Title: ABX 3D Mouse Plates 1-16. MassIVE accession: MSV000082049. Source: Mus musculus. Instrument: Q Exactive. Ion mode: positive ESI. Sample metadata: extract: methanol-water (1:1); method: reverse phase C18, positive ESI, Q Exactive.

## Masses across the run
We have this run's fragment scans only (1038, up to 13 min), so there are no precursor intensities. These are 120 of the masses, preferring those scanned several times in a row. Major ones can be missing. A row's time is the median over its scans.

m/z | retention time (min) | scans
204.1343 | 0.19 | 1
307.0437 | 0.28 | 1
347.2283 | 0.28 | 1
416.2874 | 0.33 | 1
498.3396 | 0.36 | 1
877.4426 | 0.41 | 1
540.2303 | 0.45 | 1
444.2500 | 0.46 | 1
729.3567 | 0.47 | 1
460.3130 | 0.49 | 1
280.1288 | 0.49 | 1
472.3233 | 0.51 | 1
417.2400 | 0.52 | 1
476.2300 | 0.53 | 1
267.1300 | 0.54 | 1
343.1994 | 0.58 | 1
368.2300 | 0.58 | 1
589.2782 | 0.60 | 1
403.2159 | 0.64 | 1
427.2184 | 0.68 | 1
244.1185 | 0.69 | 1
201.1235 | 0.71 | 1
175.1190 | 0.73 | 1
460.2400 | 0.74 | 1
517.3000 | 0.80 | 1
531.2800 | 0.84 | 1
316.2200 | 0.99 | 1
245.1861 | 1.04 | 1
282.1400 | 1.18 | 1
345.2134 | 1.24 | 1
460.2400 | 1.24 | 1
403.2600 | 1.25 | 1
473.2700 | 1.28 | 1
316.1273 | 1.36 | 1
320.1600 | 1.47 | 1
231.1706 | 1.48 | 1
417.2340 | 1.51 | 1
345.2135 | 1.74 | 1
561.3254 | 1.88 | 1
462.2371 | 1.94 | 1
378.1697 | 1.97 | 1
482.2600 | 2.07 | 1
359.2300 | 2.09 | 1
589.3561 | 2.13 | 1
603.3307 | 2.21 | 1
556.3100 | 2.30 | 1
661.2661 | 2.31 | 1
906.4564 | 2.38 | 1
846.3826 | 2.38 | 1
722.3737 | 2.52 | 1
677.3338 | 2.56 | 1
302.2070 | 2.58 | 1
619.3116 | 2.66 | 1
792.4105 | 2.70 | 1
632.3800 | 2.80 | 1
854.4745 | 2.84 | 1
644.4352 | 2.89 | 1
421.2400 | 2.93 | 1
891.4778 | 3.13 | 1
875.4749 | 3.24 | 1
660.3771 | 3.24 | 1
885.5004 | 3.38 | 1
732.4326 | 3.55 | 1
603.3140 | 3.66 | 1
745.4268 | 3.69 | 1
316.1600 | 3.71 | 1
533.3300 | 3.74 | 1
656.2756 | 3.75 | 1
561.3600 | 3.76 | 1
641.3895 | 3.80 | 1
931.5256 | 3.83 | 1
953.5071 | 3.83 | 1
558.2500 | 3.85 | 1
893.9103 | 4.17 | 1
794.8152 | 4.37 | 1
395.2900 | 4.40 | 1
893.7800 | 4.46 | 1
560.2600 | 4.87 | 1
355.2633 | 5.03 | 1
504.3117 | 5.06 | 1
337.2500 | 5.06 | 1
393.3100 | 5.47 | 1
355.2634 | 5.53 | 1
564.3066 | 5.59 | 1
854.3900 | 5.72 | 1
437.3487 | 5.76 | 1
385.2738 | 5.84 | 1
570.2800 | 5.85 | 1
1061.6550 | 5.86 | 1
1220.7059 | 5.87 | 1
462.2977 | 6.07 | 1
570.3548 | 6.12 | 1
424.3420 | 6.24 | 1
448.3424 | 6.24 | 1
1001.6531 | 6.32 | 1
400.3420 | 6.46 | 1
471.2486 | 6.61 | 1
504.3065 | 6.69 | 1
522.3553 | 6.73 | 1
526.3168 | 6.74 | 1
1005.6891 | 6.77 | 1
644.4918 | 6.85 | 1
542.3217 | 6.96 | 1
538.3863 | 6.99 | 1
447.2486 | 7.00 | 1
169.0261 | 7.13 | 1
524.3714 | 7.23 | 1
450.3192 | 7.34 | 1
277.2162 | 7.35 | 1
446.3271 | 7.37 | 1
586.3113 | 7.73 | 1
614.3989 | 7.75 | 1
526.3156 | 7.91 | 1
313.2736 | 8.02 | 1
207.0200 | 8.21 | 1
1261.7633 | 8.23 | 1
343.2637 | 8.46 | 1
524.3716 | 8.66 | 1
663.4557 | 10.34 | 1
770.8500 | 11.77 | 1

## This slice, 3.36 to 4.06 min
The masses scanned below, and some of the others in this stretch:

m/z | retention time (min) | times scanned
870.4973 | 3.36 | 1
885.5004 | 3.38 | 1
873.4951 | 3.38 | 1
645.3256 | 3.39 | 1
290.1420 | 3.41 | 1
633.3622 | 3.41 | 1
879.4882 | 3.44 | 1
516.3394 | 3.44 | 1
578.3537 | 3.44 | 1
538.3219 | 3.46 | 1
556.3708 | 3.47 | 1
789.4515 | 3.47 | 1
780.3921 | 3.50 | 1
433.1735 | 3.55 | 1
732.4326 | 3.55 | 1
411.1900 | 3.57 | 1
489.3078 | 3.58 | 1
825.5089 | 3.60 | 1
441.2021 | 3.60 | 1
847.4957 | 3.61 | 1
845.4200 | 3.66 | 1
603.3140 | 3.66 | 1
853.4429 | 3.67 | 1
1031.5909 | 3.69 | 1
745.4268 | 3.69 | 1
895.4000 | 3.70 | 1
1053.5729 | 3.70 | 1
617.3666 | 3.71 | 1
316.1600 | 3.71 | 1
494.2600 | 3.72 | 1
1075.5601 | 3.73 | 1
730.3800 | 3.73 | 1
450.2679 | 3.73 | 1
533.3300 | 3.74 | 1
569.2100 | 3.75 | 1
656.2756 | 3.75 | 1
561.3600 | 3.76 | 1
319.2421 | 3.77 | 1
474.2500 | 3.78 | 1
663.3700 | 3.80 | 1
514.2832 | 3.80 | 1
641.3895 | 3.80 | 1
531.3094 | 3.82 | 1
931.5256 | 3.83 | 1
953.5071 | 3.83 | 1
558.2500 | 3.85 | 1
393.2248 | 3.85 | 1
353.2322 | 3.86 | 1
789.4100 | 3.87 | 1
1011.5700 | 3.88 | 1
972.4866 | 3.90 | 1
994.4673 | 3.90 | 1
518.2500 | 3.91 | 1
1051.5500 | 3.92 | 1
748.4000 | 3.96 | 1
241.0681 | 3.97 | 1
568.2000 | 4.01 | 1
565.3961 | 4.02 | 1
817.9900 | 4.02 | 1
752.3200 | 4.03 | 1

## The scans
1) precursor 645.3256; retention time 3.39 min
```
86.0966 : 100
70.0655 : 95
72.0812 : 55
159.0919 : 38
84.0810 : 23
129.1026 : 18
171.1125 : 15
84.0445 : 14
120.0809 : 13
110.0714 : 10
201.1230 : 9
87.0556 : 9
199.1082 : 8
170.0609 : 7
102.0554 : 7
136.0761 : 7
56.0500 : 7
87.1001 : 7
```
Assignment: Fragments with one fitting formula: 159.0919 C10H11N2+, 136.0761 C8H10NO+, 120.0809 C8H10N+, 110.0714 C5H8N3+, 102.0554 C4H8NO2+, 87.0556 C3H7N2O+, 86.0966 C5H12N+, 84.0810 C5H10N+, 84.0445 C4H6NO+, 72.0812 C4H10N+, 70.0655 C4H8N+, 56.0500 C3H6N+. Possible markers: 159.0919 (tryptophan immonium), 86.0966 (leucine or isoleucine immonium), 84.0810 (lysine or pipecolate immonium). No confident formula. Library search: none.

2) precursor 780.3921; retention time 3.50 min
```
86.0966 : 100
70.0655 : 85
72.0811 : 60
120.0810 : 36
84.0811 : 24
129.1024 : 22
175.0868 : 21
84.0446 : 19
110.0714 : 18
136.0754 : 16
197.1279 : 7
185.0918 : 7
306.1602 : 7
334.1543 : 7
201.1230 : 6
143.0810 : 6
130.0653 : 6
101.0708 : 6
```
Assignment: Fragments with one fitting formula: 143.0810 C6H11N2O2+, 130.0653 C9H8N+, 120.0810 C8H10N+, 110.0714 C5H8N3+, 101.0708 C4H9N2O+, 86.0966 C5H12N+, 84.0811 C5H10N+, 84.0446 C4H6NO+, 72.0811 C4H10N+, 70.0655 C4H8N+. Possible markers: 120.0810 (phenylalanine immonium), 110.0714 (histidine immonium), 86.0966 (leucine or isoleucine immonium). No confident formula. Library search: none.

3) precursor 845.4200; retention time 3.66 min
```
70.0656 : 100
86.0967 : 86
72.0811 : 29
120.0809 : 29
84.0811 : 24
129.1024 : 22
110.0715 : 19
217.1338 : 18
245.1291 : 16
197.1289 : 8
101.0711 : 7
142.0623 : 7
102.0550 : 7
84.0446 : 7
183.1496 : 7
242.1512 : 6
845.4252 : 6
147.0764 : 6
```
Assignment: Ion formula probably C41H58N8NaO10+. This ion alone may not settle the call.
Annotated peaks: m/z 845.4252 precursor | m/z 245.1291 C14H17N2O2+ | m/z 217.1338 C13H17N2O+ | m/z 197.1289 C10H17N2O2+ | m/z 183.1496 C10H19N2O+ | m/z 147.0764 C5H11N2O3+ | m/z 142.0623 C8H9NNa+ | m/z 120.0809 C8H10N+ | m/z 110.0715 C5H8N3+ | m/z 102.0550 C4H8NO2+ | m/z 101.0711 C4H9N2O+ | m/z 86.0967 C5H12N+ | m/z 84.0811 C5H10N+ | m/z 84.0446 C4H6NO+ | m/z 72.0811 C4H10N+ | m/z 70.0656 C4H8N+

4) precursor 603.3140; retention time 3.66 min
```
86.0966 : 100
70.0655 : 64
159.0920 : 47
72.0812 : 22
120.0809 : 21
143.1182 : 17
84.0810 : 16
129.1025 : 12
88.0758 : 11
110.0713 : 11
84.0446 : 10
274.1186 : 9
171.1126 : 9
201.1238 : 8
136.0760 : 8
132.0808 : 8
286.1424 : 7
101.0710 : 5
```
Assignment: Ion formula probably C29H43N6O8+.
Annotated peaks: m/z 274.1186 C14H16N3O3+ | m/z 201.1238 C9H17N2O3+ | m/z 171.1126 C8H15N2O2+ | m/z 159.0920 C10H11N2+ | m/z 143.1182 C7H15N2O+ | m/z 136.0760 C8H10NO+ | m/z 132.0808 C9H10N+ | m/z 120.0809 C8H10N+ | m/z 110.0713 C5H8N3+ | m/z 101.0710 C4H9N2O+ | m/z 88.0758 C4H10NO+ | m/z 86.0966 C5H12N+ | m/z 84.0810 C5H10N+ | m/z 84.0446 C4H6NO+ | m/z 72.0812 C4H10N+ | m/z 70.0655 C4H8N+

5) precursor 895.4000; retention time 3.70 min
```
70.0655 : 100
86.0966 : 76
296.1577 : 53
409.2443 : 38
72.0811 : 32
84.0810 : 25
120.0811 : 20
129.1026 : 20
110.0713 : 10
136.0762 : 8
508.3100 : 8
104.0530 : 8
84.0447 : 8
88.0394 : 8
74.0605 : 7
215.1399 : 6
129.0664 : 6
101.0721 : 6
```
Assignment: Fragments with one fitting formula: 136.0762 C8H10NO+, 129.0664 C5H9N2O2+, 120.0811 C8H10N+, 110.0713 C5H8N3+, 88.0394 C3H6NO2+, 86.0966 C5H12N+, 84.0810 C5H10N+, 84.0447 C4H6NO+, 74.0605 C3H8NO+, 72.0811 C4H10N+, 70.0655 C4H8N+. Possible markers: 120.0811 (phenylalanine immonium), 86.0966 (leucine or isoleucine immonium), 84.0810 (lysine or pipecolate immonium). No confident formula. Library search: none.

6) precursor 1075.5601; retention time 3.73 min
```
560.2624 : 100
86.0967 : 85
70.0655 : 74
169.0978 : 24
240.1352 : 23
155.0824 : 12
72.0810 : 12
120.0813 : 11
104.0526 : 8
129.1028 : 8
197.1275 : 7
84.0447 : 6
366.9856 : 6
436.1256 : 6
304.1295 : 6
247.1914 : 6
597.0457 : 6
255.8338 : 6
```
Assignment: Fragments with one fitting formula: 169.0978 C8H13N2O2+, 120.0813 C8H10N+, 86.0967 C5H12N+, 84.0447 C4H6NO+, 72.0810 C4H10N+, 70.0655 C4H8N+. Possible markers: 86.0967 (leucine or isoleucine immonium), 70.0655 (proline immonium). No confident formula. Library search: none.

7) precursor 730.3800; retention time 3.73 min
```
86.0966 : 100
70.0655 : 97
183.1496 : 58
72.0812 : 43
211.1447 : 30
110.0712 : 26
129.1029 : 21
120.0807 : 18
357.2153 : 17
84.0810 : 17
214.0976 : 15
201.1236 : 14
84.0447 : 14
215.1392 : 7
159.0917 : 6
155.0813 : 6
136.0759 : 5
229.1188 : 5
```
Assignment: Fragments with one fitting formula: 159.0917 C10H11N2+, 120.0807 C8H10N+, 110.0712 C5H8N3+, 86.0966 C5H12N+, 84.0810 C5H10N+, 84.0447 C4H6NO+, 72.0812 C4H10N+, 70.0655 C4H8N+. Possible markers: 120.0807 (phenylalanine immonium), 110.0712 (histidine immonium), 86.0966 (leucine or isoleucine immonium). No confident formula. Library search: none.

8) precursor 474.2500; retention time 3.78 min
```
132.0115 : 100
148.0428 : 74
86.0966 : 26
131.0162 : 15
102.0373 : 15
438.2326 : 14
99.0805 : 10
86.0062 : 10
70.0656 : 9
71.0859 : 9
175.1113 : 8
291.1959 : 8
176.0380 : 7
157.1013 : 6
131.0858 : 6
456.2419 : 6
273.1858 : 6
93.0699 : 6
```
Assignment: Ion C23H40NO7S+, likely [M+H]+ of C23H39NO7S; structure open. Class: Carboxylic acids and derivatives.
Annotated peaks: m/z 456.2419 C23H38NO6S+ (loss of H2O) | m/z 438.2326 C23H36NO5S+ (loss of 2 H2O) | m/z 291.1959 C18H27O3+ | m/z 273.1858 C18H25O2+ | m/z 176.0380 C6H10NO3S+ | m/z 175.1113 C12H15O+ | m/z 157.1013 C12H13+ | m/z 148.0428 C5H10NO2S+ | m/z 132.0115 C4H6NO2S+ | m/z 131.0858 C10H11+ | m/z 131.0162 C5H7O2S+ | m/z 102.0373 C4H8NS+ | m/z 99.0805 C6H11O+ | m/z 93.0699 C7H9+ | m/z 86.0966 C5H12N+ | m/z 86.0062 C3H4NS+ | m/z 71.0859 C5H11+ | m/z 70.0656 C4H8N+

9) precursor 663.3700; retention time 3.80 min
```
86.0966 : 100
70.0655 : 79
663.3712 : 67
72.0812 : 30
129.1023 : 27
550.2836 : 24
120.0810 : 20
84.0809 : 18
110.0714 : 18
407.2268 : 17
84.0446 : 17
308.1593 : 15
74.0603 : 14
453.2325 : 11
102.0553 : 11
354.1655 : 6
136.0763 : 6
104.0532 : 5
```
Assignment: Ion C30H52N6NaO9+, likely [M+Na]+ of C30H52N6O9; structure open. This ion alone may not settle the call.
Annotated peaks: m/z 663.3712 precursor | m/z 550.2836 C24H41N5NaO8+ | m/z 308.1593 C13H23N3NaO4+ | m/z 136.0763 C8H10NO+ | m/z 120.0810 C8H10N+ | m/z 110.0714 C5H8N3+ | m/z 102.0553 C4H8NO2+ | m/z 86.0966 C5H12N+ | m/z 84.0809 C5H10N+ | m/z 84.0446 C4H6NO+ | m/z 74.0603 C3H8NO+ | m/z 72.0812 C4H10N+ | m/z 70.0655 C4H8N+

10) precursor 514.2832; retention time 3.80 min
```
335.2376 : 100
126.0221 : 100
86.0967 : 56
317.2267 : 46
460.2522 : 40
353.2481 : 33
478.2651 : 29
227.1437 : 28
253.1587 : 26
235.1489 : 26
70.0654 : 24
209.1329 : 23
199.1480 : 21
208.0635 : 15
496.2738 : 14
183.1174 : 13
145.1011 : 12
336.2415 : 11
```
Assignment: Tentatively 7-oxo-taurodeoxycholate, CC(CCC(=O)NCCS(=O)(=O)O)C1CCC2C3C(=O)CC4CC(O)CCC4(C)C3CC(O)C12C (C26H43NO7S, [M+H]+). Class: Steroids and steroid derivatives.
Annotated peaks: m/z 496.2738 C26H42NO6S+ (loss of H2O) | m/z 460.2522 C26H38NO4S+ (loss of 3 H2O) | m/z 353.2481 C24H33O2+ | m/z 335.2376 C24H31O+ | m/z 317.2267 C24H29+ | m/z 253.1587 C18H21O+ | m/z 235.1489 C18H19+ | m/z 227.1437 C16H19O+ | m/z 209.1329 C16H17+ | m/z 208.0635 C7H14NO4S+ | m/z 199.1480 C15H19+ | m/z 183.1174 C14H15+ | m/z 145.1011 C11H13+ | m/z 126.0221 C2H8NO3S+ | m/z 86.0967 C5H12N+ | m/z 70.0654 C4H8N+
Ranked candidates for C26H43NO7S [M+H]+: 7-oxo-taurodeoxycholate, CC(CCC(=O)NCCS(=O)(=O)O)C1CCC2C3C(=O)CC4CC(O)CCC4(C)C3CC(O)C12C: 54% | other: 46%

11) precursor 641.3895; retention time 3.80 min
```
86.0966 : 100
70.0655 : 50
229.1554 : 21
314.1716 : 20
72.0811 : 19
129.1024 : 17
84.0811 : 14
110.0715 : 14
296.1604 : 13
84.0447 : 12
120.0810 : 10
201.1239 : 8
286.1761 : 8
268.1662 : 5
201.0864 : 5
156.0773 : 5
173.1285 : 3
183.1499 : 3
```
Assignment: Elutes with scan 9, and the two masses fit one molecule, C30H52N6O9, as [M+Na]+ there and [M+H]+ here. The ion is then C30H53N6O9+.
Annotated peaks: m/z 314.1716 C14H24N3O5+ | m/z 296.1604 C14H22N3O4+ | m/z 286.1761 C13H24N3O4+ | m/z 268.1662 C13H22N3O3+ | m/z 229.1554 C11H21N2O3+ | m/z 201.1239 C9H17N2O3+ | m/z 201.0864 C8H13N2O4+ | m/z 156.0773 C6H10N3O2+ | m/z 120.0810 C8H10N+ | m/z 110.0715 C5H8N3+ | m/z 86.0966 C5H12N+ | m/z 84.0811 C5H10N+ | m/z 84.0447 C4H6NO+ | m/z 72.0811 C4H10N+ | m/z 70.0655 C4H8N+

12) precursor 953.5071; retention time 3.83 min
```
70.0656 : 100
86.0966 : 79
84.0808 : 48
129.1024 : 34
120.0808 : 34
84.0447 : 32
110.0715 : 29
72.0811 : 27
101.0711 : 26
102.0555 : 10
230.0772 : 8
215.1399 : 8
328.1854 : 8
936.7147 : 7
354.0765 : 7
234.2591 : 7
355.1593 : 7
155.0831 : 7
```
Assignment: Ion C44H70N10NaO12+, likely [M+Na]+ of C44H70N10O12; structure open. This ion alone may not settle the call.
Annotated peaks: m/z 215.1399 C10H19N2O3+ | m/z 120.0808 C8H10N+ | m/z 110.0715 C5H8N3+ | m/z 102.0555 C4H8NO2+ | m/z 101.0711 C4H9N2O+ | m/z 86.0966 C5H12N+ | m/z 84.0808 C5H10N+ | m/z 84.0447 C4H6NO+ | m/z 72.0811 C4H10N+ | m/z 70.0656 C4H8N+

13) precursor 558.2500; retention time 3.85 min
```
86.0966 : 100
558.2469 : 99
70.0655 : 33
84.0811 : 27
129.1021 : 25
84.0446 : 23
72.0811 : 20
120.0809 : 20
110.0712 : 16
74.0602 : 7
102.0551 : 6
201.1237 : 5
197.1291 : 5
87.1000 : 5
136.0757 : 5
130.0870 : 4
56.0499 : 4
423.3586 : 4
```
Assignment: Formula candidates: C21H40N3O14+, score 0.60. Assuming C21H40N3O14+: peaks explained: 201.1237 C9H17N2O3+, 197.1291 C10H17N2O2+, 136.0757 C8H10NO+, 130.0870 C6H12NO2+, 120.0809 C8H10N+, 110.0712 C5H8N3+, 102.0551 C4H8NO2+, 86.0966 C5H12N+, 84.0811 C5H10N+, 84.0446 C4H6NO+, 74.0602 C3H8NO+, 72.0811 C4H10N+, 70.0655 C4H8N+, 56.0499 C3H6N+. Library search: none.

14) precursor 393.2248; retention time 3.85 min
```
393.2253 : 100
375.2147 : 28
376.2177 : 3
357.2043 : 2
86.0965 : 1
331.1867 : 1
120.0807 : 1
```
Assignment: Tentatively TXB2, CCCCCC(O)C=CC1OC(O)CC(O)C1CC=CCCCC(=O)O (C20H34O6, [M+Na]+). Class: Fatty Acyls.
Annotated peaks: m/z 393.2253 precursor | m/z 375.2147 C20H32NaO5+ (loss of H2O)
Ranked candidates for C20H34O6 [M+Na]+: TXB2, CCCCCC(O)C=CC1OC(O)CC(O)C1CC=CCCCC(=O)O: 52% | 6-keto-PGF1a, CCCCCC(O)C=CC1C(O)CC(O)C1CC(=O)CCCCC(=O)O: 8% | other: 40%

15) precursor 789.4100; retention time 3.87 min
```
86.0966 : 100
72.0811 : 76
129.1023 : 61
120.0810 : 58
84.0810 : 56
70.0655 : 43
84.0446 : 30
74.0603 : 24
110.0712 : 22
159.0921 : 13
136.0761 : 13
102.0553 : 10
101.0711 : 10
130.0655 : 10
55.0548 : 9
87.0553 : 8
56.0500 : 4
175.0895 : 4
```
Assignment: Fragments with one fitting formula: 159.0921 C10H11N2+, 136.0761 C8H10NO+, 130.0655 C9H8N+, 120.0810 C8H10N+, 110.0712 C5H8N3+, 102.0553 C4H8NO2+, 101.0711 C4H9N2O+, 87.0553 C3H7N2O+, 86.0966 C5H12N+, 84.0810 C5H10N+, 84.0446 C4H6NO+, 74.0603 C3H8NO+, 72.0811 C4H10N+, 70.0655 C4H8N+, 55.0548 C4H7+. Possible markers: 120.0810 (phenylalanine immonium), 110.0712 (histidine immonium), 86.0966 (leucine or isoleucine immonium). No confident formula. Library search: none.

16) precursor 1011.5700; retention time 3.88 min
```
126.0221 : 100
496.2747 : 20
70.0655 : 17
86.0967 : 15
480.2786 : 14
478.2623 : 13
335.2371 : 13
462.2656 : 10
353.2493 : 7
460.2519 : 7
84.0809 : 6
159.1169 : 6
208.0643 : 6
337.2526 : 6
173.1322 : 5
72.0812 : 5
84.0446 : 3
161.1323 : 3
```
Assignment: Fragments with one fitting formula: 173.1322 C13H17+, 159.1169 C12H15+, 86.0967 C5H12N+, 84.0809 C5H10N+, 72.0812 C4H10N+, 70.0655 C4H8N+. Possible markers: 70.0655 (proline immonium). No confident formula. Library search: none.

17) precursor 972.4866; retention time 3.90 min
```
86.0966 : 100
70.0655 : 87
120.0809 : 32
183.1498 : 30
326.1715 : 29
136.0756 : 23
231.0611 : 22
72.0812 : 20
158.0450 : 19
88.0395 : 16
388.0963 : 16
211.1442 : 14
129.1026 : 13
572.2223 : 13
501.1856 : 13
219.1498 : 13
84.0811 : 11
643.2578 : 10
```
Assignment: Ion formula probably C50H67N8O12+. What was isolated is the M+1 isotope of that ion.

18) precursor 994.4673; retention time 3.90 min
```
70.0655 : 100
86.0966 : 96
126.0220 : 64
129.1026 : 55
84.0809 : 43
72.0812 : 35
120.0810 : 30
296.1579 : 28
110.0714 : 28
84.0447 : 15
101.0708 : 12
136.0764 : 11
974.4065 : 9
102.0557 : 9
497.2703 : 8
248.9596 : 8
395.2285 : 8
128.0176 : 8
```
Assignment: Fragments with one fitting formula: 136.0764 C8H10NO+, 120.0810 C8H10N+, 110.0714 C5H8N3+, 102.0557 C4H8NO2+, 101.0708 C4H9N2O+, 86.0966 C5H12N+, 84.0809 C5H10N+, 84.0447 C4H6NO+, 72.0812 C4H10N+, 70.0655 C4H8N+. Possible markers: 120.0810 (phenylalanine immonium), 110.0714 (histidine immonium), 86.0966 (leucine or isoleucine immonium). No confident formula. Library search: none.

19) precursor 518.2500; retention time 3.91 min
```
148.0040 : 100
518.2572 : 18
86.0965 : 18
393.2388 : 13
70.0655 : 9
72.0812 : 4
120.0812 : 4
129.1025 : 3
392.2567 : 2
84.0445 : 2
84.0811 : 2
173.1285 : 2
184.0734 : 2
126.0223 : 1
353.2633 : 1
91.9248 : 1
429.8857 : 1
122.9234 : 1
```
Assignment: Fragments with one fitting formula: 86.0965 C5H12N+, 70.0655 C4H8N+. No confident formula. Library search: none.

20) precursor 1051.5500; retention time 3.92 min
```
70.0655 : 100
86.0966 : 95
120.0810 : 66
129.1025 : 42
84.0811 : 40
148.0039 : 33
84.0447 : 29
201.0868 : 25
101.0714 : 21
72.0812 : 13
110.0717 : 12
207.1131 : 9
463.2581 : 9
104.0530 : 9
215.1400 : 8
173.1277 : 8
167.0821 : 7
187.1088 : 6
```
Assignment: Ion formula probably C52H86N2NaO14S2+. What was isolated is the M+2 isotope of that ion.

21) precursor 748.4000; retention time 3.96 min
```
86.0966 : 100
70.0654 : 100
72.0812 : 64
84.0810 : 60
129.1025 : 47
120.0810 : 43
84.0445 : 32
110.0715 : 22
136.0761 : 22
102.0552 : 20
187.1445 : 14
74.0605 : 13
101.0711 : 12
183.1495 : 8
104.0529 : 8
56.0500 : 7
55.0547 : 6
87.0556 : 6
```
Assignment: Fragments with one fitting formula: 136.0761 C8H10NO+, 120.0810 C8H10N+, 110.0715 C5H8N3+, 102.0552 C4H8NO2+, 101.0711 C4H9N2O+, 87.0556 C3H7N2O+, 86.0966 C5H12N+, 84.0810 C5H10N+, 84.0445 C4H6NO+, 74.0605 C3H8NO+, 72.0812 C4H10N+, 70.0654 C4H8N+, 56.0500 C3H6N+, 55.0547 C4H7+. Possible markers: 136.0761 (tyrosine immonium), 120.0810 (phenylalanine immonium), 110.0715 (histidine immonium). No confident formula. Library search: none.

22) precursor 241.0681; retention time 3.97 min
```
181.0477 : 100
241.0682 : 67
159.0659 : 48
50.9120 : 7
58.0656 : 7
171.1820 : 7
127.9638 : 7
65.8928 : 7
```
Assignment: Tentatively triacetin, CC(=O)OCC(COC(C)=O)OC(C)=O (C9H14O6, [M+Na]+).
Annotated peaks: m/z 241.0682 precursor | m/z 181.0477 C7H10NaO4+ (loss of C2H4O2) | m/z 159.0659 C7H11O4+ (loss of C2H3NaO2)
Ranked candidates for C9H14O6 [M+Na]+: triacetin, CC(=O)OCC(COC(C)=O)OC(C)=O: 55% | dimethyl 3-acetyloxypentanedioate, COC(=O)CC(CC(=O)OC)OC(C)=O: 6% | other: 39%

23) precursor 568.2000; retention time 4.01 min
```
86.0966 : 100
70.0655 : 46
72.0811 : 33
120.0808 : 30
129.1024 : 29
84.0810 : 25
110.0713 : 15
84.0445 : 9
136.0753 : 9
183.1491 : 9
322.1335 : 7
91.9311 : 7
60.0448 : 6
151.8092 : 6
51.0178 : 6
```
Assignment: Fragments with one fitting formula: 120.0808 C8H10N+, 110.0713 C5H8N3+, 86.0966 C5H12N+, 84.0810 C5H10N+, 84.0445 C4H6NO+, 72.0811 C4H10N+, 70.0655 C4H8N+, 60.0448 C2H6NO+. Possible markers: 120.0808 (phenylalanine immonium), 86.0966 (leucine or isoleucine immonium), 84.0810 (lysine or pipecolate immonium). Formula candidates: C21H34N3O15+, score 0.11. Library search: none.

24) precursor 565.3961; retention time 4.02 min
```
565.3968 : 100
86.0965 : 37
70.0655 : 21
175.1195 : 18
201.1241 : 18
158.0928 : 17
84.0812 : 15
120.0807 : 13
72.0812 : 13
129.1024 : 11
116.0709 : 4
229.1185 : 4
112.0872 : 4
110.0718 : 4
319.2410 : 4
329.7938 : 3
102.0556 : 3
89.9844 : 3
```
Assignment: Tentatively Arg-CA, CC(CCC(=O)NC(CCCNC(=N)N)C(=O)O)C1CCC2C3C(O)CC4CC(O)CCC4(C)C3CC(O)C12C or a related isomer (C30H52N4O6, [M+H]+). Class: Steroids and steroid derivatives.
Annotated peaks: m/z 565.3968 precursor | m/z 229.1185 C10H17N2O4+ | m/z 201.1241 C9H17N2O3+ | m/z 175.1195 C6H15N4O2+ | m/z 158.0928 C6H12N3O2+ | m/z 120.0807 C8H10N+ | m/z 116.0709 C5H10NO2+ | m/z 112.0872 C5H10N3+ | m/z 110.0718 C5H8N3+ | m/z 102.0556 C4H8NO2+ | m/z 86.0965 C5H12N+ | m/z 84.0812 C5H10N+ | m/z 72.0812 C4H10N+ | m/z 70.0655 C4H8N+

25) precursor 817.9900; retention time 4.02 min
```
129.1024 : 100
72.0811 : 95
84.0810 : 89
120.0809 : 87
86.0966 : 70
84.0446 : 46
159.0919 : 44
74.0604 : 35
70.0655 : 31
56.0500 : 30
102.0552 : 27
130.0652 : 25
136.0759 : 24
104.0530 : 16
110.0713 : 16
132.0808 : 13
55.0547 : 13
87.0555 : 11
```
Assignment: Fragments with one fitting formula: 159.0919 C10H11N2+, 136.0759 C8H10NO+, 132.0808 C9H10N+, 130.0652 C9H8N+, 120.0809 C8H10N+, 110.0713 C5H8N3+, 102.0552 C4H8NO2+, 87.0555 C3H7N2O+, 86.0966 C5H12N+, 84.0810 C5H10N+, 84.0446 C4H6NO+, 74.0604 C3H8NO+, 72.0811 C4H10N+, 70.0655 C4H8N+, 56.0500 C3H6N+, 55.0547 C4H7+. Possible markers: 159.0919 (tryptophan immonium), 136.0759 (tyrosine immonium), 130.0652 (indole methylene). No confident formula. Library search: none.

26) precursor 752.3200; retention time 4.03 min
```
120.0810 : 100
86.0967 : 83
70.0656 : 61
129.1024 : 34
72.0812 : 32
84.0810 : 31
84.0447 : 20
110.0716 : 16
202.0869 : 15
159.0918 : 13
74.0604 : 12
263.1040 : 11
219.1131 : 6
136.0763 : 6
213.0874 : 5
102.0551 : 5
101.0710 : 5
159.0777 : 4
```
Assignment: Fragments with one fitting formula: 159.0918 C10H11N2+, 136.0763 C8H10NO+, 120.0810 C8H10N+, 110.0716 C5H8N3+, 86.0967 C5H12N+, 84.0810 C5H10N+, 84.0447 C4H6NO+, 74.0604 C3H8NO+, 72.0812 C4H10N+, 70.0656 C4H8N+. Possible markers: 120.0810 (phenylalanine immonium), 110.0716 (histidine immonium), 86.0967 (leucine or isoleucine immonium). Formula candidates: C30H50N5O17+, score 0.16. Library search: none.

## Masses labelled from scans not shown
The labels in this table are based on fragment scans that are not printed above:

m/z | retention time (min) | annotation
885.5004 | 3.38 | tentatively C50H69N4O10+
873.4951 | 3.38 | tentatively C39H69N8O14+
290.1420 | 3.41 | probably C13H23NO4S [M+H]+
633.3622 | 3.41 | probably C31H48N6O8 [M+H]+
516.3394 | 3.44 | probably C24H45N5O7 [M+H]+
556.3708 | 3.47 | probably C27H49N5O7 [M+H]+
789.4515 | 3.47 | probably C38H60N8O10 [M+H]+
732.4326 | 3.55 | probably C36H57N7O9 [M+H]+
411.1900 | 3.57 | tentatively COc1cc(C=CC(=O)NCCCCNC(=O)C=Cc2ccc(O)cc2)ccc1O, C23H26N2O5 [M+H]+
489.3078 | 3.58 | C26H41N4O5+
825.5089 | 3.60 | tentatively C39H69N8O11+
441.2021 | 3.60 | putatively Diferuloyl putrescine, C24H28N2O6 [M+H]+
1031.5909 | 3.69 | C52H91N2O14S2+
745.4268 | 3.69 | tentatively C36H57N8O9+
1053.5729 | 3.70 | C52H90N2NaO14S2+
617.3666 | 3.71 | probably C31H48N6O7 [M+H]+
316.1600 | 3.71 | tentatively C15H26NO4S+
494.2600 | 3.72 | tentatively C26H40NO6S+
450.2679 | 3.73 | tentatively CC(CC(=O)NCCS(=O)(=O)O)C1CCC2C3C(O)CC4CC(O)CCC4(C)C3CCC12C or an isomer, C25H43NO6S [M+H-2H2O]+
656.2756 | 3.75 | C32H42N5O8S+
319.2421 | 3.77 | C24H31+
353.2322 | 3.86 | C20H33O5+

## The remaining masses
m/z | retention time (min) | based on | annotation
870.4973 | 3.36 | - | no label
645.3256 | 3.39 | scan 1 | no label
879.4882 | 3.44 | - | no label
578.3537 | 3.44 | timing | probably [M+Na]+ of the molecule that gives 556.3708 (C27H49N5O7)
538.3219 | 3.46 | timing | probably [M+Na]+ of the molecule that gives 516.3394 (C24H45N5O7)
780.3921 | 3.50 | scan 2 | no label
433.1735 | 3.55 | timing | probably [M+Na]+ of the molecule that gives 411.1900 (C23H26N2O5)
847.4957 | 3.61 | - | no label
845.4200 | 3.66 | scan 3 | tentatively C41H58N8NaO10+
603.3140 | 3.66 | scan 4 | tentatively C29H43N6O8+
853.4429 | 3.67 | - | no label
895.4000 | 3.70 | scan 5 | no label
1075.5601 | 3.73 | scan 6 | no label
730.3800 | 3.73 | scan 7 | no label
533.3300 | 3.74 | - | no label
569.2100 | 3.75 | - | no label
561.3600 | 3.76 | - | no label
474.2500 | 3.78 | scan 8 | probably C23H39NO7S [M+H]+
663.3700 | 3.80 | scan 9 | probably C30H52N6O9 [M+Na]+
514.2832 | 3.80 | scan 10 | tentatively 7-oxo-taurodeoxycholate, C26H43NO7S [M+H]+
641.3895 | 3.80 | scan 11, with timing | probably [M+H]+ of the molecule that gives 663.3700 (C30H52N6O9)
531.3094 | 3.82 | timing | probably [M+NH4]+ of the molecule that gives 514.2832 (tentatively 7-oxo-taurodeoxycholate)
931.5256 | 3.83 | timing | probably [M+H]+ of the molecule that gives 953.5071 (C44H70N10O12)
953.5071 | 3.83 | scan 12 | probably C44H70N10O12 [M+Na]+
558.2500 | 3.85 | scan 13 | no label
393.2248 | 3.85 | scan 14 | tentatively TXB2, C20H34O6 [M+Na]+
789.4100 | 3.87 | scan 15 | no label
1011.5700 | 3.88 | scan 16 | no label
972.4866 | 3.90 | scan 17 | perhaps an isotope peak of C50H67N8O12+
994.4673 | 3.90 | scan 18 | no label
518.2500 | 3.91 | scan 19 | no label
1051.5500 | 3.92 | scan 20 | perhaps an isotope peak of C52H86N2NaO14S2+
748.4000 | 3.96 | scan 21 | no label
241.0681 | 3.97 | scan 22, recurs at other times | tentatively triacetin, C9H14O6 [M+Na]+ (perhaps background, or a peak's tail)
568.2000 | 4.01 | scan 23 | no label
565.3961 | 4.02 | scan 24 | tentatively Arg-CA or an isomer, C30H52N4O6 [M+H]+
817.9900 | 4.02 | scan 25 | no label
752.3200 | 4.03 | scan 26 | no label

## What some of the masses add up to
- At 3.44 min, 2 masses probably come from one molecule, C24H45N5O7: 516.3394 [M+H]+ and 538.3219 [M+Na]+.
- At 3.47 min, 2 masses probably come from one molecule, C27H49N5O7: 556.3708 [M+H]+ and 578.3537 [M+Na]+.
- At 3.57 min, 2 masses probably come from one molecule, tentatively COc1cc(C=CC(=O)NCCCCNC(=O)C=Cc2ccc(O)cc2)ccc1O (C23H26N2O5): 411.1900 [M+H]+ and 433.1735 [M+Na]+.
- At 3.80 min, 2 masses probably come from one molecule, C30H52N6O9: 663.3700 [M+Na]+ and 641.3895 [M+H]+.
- At 3.80 min, 2 masses probably come from one molecule, tentatively 7-oxo-taurodeoxycholate (C26H43NO7S): 514.2832 [M+H]+ and 531.3094 [M+NH4]+.
- At 3.83 min, 2 masses probably come from one molecule, C44H70N10O12: 953.5071 [M+Na]+ and 931.5256 [M+H]+.